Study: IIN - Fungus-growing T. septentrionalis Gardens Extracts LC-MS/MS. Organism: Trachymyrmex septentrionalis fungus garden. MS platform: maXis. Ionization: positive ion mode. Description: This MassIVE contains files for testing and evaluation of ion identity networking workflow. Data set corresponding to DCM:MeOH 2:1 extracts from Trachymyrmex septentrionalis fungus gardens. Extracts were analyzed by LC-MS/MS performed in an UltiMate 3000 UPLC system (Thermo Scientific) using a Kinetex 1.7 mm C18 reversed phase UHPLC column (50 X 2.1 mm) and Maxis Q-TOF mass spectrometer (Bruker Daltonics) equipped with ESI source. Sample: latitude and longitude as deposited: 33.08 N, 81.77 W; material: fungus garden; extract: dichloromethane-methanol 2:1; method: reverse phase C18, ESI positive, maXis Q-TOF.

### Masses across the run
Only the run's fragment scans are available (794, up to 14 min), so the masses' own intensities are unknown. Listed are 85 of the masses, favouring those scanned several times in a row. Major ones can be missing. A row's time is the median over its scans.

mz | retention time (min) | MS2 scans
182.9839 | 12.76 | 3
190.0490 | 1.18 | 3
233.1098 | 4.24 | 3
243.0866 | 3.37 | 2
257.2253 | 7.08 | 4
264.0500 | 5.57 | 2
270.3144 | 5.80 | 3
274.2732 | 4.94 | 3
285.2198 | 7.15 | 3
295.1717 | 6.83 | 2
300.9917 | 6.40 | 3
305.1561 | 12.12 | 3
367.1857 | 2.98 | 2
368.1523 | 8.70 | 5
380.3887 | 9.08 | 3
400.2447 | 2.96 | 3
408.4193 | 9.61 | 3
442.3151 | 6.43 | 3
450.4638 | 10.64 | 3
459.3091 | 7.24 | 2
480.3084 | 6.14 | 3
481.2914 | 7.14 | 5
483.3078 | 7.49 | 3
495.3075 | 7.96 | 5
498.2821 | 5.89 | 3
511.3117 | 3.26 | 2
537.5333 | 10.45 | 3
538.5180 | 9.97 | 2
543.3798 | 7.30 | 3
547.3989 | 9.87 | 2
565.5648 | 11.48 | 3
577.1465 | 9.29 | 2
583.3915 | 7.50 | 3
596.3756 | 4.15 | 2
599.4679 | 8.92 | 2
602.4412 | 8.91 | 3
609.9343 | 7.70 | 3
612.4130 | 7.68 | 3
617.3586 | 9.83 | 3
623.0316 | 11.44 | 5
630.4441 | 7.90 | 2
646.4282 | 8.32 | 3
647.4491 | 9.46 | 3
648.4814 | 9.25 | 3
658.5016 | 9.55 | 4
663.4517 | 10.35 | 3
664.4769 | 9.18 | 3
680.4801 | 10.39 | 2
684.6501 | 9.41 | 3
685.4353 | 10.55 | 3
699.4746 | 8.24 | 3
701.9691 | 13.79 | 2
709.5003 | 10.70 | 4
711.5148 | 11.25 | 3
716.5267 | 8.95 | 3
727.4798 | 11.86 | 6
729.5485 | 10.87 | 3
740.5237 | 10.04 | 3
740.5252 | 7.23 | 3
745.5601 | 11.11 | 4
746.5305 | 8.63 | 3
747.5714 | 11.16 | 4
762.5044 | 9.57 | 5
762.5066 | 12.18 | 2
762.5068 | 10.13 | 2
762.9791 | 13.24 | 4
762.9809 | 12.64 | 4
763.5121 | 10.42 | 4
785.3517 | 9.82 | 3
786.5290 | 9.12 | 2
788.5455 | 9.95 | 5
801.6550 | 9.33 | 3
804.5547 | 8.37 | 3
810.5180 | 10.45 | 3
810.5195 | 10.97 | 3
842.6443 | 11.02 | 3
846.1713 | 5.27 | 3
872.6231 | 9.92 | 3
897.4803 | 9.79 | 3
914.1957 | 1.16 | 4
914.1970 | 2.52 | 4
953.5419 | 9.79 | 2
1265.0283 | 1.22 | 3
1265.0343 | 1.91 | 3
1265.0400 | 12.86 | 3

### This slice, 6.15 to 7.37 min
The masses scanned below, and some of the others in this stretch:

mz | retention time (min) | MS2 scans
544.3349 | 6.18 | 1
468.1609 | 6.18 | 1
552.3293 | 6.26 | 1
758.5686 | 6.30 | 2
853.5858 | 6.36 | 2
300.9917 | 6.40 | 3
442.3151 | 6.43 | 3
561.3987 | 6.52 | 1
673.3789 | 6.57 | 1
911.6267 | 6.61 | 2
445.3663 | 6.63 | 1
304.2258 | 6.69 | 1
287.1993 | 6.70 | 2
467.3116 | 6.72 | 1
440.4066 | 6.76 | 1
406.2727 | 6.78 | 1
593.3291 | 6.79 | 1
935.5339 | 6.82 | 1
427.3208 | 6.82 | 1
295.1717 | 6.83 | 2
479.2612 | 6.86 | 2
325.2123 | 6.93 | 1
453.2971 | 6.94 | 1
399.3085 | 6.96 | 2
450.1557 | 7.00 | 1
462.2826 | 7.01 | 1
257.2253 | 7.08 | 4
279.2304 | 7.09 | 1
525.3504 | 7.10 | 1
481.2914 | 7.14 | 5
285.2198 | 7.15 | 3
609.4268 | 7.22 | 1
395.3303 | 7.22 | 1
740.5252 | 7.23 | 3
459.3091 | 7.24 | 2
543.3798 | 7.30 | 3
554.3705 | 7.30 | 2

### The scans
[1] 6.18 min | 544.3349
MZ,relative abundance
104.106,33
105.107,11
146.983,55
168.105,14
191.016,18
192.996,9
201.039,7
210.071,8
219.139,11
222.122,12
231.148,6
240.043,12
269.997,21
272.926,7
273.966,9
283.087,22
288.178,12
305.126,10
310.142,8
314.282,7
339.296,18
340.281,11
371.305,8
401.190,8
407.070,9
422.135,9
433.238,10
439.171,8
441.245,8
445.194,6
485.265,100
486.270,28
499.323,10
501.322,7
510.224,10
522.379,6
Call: Ion formula probably C26H52NNaO7P+. Class: Glycerophospholipids.
Assigned peaks: 485.265 C23H43NaO7P+ loss of C3H9N; 433.238 C21H38O7P+; 340.281 C18H39NNaO3+; 314.282 C20H37NNa+; 310.142 C12H25NO6P+; 219.139 C14H19O2+; 104.106 C5H14NO+

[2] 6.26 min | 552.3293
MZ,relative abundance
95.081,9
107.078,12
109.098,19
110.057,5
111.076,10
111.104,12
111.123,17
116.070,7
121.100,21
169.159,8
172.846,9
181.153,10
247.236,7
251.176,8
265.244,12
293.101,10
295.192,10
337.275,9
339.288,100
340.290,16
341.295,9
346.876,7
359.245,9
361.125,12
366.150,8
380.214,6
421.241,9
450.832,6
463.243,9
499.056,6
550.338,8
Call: Ion formula probably C26H51NO9P+. Class: Glycerophospholipids.
Structure candidates for C26H50NO9P [M+H]+, most likely first: CCCCCCCCC=CCCCCCCCC(=O)OCC(COCC)OP(=O)(O)OCC(N)C(=O)O (6%); CCCCCCCCC=CCCCCCCCC(=O)OC(CO)COP(=O)(O)OCCNC(=O)OCC (in silico) (5%); not listed (89%)
Assigned peaks: 463.243 C22H40O8P+ loss of C4H11NO; 359.245 C19H35O6+; 339.288 C21H39O3+; 337.275 C21H37O3+; 295.192 C17H27O4+; 251.176 C12H28O3P+; 169.159 C11H21O+; 116.070 C5H10NO2+

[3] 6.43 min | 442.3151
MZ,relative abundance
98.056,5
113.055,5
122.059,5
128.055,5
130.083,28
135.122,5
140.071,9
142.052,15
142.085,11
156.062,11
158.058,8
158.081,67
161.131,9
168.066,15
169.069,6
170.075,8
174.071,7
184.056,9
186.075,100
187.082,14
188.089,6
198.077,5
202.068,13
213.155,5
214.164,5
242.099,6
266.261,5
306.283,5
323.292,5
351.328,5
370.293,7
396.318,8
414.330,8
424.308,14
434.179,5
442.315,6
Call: Ion formula probably C24H44NO6+.
Assigned peaks: 442.315 C24H44NO6+ precursor; 424.308 C24H42NO5+ loss of H2O; 370.293 C21H40NO4+ loss of C3H4O2; 351.328 C23H43O2+ loss of CHNO4; 323.292 C21H39O2+; 198.077 C9H12NO4+; 186.075 C8H12NO4+; 168.066 C8H10NO3+; 161.131 C12H17+; 158.081 C7H12NO3+; 142.085 C7H12NO2+; 140.071 C7H10NO2+; 122.059 C7H8NO+

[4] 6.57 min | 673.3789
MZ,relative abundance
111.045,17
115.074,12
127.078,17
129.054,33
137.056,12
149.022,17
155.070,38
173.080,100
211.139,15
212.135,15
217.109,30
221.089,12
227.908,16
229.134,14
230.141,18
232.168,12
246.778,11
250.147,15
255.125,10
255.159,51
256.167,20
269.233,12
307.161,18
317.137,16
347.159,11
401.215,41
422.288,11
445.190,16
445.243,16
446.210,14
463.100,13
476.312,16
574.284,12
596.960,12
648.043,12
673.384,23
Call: Ion formula probably C34H57O13+. Another ion of the same compound would help confirm this.
Assigned peaks: 673.384 C34H57O13+ precursor; 445.243 C22H37O9+; 445.190 C17H33O13+; 401.215 C20H33O8+; 317.137 C18H21O5+; 255.159 C14H23O4+; 173.080 C8H13O4+; 155.070 C8H11O3+; 149.022 C8H5O3+; 129.054 C6H9O3+; 115.074 C6H11O2+; 111.045 C6H7O2+

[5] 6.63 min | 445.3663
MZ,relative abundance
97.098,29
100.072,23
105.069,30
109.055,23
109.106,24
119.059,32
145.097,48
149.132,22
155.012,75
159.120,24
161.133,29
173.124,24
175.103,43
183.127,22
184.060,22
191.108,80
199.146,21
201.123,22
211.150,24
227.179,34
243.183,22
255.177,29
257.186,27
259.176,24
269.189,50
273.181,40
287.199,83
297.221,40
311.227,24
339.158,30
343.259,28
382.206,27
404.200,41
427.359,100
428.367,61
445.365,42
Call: Composition C29H49O3+; not identified further. Some main peaks are unassigned, so the spectrum may be mixed.

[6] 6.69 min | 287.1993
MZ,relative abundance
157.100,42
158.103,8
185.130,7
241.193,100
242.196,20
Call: Ion formula probably C19H27O2+. Another ion of the same compound would help confirm this.
Assigned peaks: 241.193 C18H25+ loss of CH2O2; 157.100 C12H13+

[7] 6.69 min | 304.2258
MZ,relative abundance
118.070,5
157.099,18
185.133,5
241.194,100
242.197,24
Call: Ion formula probably C19H30NO2+. A better scan would help confirm this.
Assigned peaks: 241.194 C18H25+ loss of CH5NO2; 185.133 C14H17+

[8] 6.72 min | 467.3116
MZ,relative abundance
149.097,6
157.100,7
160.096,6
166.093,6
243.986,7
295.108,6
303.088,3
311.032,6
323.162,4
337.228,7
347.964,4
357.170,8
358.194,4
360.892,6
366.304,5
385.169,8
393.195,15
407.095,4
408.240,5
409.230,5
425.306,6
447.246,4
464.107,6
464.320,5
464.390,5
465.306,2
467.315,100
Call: Mass differences fit C3H9N to 408.240. Low-mass fragments fit 149.097 C10H13O+. No confident formula. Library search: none.

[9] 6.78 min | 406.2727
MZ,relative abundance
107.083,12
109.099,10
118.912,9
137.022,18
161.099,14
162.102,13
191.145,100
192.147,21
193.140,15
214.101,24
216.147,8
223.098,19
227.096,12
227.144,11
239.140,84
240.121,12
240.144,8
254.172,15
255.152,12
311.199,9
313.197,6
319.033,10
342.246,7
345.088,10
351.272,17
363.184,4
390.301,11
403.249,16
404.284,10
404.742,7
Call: Ranked ion formulas (unconfirmed): C19H40N3O4S+ 0.11. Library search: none.

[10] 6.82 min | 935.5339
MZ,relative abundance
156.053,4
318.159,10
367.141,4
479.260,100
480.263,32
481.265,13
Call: Ion formula probably C48H80NaO16+.
Assigned peaks: 367.141 C18H23O8+

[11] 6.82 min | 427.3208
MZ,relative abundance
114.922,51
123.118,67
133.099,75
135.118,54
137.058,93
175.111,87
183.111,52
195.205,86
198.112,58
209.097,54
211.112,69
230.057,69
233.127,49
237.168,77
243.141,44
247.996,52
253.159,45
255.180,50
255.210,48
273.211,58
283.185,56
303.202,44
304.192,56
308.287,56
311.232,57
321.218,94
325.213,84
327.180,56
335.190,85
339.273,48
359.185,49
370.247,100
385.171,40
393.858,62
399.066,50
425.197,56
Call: Ion formula probably C28H43O3+. Some main peaks are unassigned, so the spectrum may be mixed.

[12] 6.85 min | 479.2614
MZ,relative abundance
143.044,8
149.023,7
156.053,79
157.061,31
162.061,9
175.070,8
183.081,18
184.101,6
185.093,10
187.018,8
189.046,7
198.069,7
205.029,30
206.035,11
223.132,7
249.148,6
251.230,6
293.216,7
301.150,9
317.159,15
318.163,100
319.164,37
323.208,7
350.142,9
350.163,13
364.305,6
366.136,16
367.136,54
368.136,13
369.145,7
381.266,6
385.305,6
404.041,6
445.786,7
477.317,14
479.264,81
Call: Ion formula probably C25H44NaO3S2+.
Assigned peaks: 479.264 C25H44NaO3S2+ precursor; 385.305 C24H42NaO2+ loss of CH2OS2; 381.266 C23H41S2+ loss of C2H3NaO3; 367.136 C17H28NaO3S2+; 323.208 C16H35O2S2+; 293.216 C15H33O3S+; 249.148 C15H21O3+; 185.093 C11H14NaO+; 157.061 C9H10NaO+; 149.023 C8H5O3+

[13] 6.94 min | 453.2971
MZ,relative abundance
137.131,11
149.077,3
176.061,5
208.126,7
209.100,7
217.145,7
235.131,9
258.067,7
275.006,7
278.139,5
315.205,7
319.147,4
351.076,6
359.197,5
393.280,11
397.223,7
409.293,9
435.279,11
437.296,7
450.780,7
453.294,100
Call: Ion formula probably C27H42NaO4+. Another ion of the same compound would help confirm this.

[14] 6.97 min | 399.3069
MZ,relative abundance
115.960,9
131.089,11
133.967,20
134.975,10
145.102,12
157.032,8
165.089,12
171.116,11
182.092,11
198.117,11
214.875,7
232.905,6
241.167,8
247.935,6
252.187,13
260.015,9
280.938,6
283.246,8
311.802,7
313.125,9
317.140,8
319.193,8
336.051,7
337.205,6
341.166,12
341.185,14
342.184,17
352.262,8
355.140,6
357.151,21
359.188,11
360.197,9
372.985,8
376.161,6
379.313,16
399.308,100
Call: Low-mass fragments fit 145.102 C11H13+. No confident formula. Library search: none.

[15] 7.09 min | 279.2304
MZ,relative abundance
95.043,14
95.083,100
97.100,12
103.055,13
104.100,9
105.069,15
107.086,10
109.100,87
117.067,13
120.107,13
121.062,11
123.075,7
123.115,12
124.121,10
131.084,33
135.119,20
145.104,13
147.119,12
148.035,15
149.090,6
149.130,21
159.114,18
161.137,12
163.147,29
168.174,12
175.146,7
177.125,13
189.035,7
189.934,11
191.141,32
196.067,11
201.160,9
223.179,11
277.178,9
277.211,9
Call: Composition C18H31O2+; not identified further. Some main peaks are unassigned, so the spectrum may be mixed.

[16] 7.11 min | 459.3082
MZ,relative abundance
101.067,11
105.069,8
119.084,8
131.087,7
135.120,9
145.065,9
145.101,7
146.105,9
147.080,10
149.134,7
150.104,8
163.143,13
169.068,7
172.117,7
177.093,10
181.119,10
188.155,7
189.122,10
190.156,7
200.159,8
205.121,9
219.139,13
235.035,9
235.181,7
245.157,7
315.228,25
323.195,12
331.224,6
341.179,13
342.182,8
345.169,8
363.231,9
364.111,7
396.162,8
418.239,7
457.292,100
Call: Low-mass fragments fit 163.143 C7H19N2O2+, 145.101 C11H13+. No confident formula. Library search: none.

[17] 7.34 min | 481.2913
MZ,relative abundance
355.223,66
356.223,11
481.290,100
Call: Likely formula C28H42O5 ([M+Na]+, ion C28H42NaO5+). A better scan would help confirm this.
Structure candidates for C28H42O5 [M+Na]+, most likely first: Chaxine B, CC(C)C(C)C=CC(C)C1CCC2C(=CC(=O)OC3(C)CCC(O)CC3=O)C(=O)CCC21C (30%); CC(C)C(C)C=CC(C)C1CCC2C(=CC(=O)OC3CCC(C)(O)C(=O)C3)C(=O)CCC21C (3%); not listed (67%)
Assigned peaks: 481.290 C28H42NaO5+ precursor; 355.223 C21H32NaO3+

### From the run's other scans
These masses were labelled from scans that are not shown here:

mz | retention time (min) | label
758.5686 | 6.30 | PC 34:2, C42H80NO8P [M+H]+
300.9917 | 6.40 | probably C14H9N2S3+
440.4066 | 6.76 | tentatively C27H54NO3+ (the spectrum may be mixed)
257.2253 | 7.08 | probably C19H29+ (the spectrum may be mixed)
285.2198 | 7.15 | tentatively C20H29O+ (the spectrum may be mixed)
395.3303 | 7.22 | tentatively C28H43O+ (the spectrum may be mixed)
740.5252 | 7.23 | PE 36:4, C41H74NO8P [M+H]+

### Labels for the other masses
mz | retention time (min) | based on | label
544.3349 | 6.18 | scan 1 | tentatively C26H52NNaO7P+
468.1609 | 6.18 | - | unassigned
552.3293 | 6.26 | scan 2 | tentatively C26H51NO9P+
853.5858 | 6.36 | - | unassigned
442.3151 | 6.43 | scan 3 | tentatively C24H44NO6+
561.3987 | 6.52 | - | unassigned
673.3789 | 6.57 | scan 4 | tentatively C34H57O13+
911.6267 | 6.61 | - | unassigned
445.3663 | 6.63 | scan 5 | probably C29H49O3+ (the spectrum may be mixed)
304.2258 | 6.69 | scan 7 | tentatively C19H30NO2+
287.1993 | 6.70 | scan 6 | tentatively C19H27O2+
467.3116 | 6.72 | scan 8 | unassigned
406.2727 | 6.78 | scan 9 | unassigned
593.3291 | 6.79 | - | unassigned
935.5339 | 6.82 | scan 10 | tentatively C48H80NaO16+
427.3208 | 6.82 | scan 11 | tentatively C28H43O3+ (the spectrum may be mixed)
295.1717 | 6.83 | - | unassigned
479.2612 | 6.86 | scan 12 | tentatively C25H44NaO3S2+
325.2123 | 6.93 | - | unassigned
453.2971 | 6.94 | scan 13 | tentatively C27H42NaO4+
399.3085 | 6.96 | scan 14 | unassigned
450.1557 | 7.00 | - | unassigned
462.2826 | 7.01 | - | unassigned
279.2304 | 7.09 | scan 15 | probably C18H31O2+ (the spectrum may be mixed)
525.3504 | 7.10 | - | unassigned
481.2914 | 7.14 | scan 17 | probably C28H42O5 [M+Na]+
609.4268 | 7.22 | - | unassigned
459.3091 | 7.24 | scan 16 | unassigned
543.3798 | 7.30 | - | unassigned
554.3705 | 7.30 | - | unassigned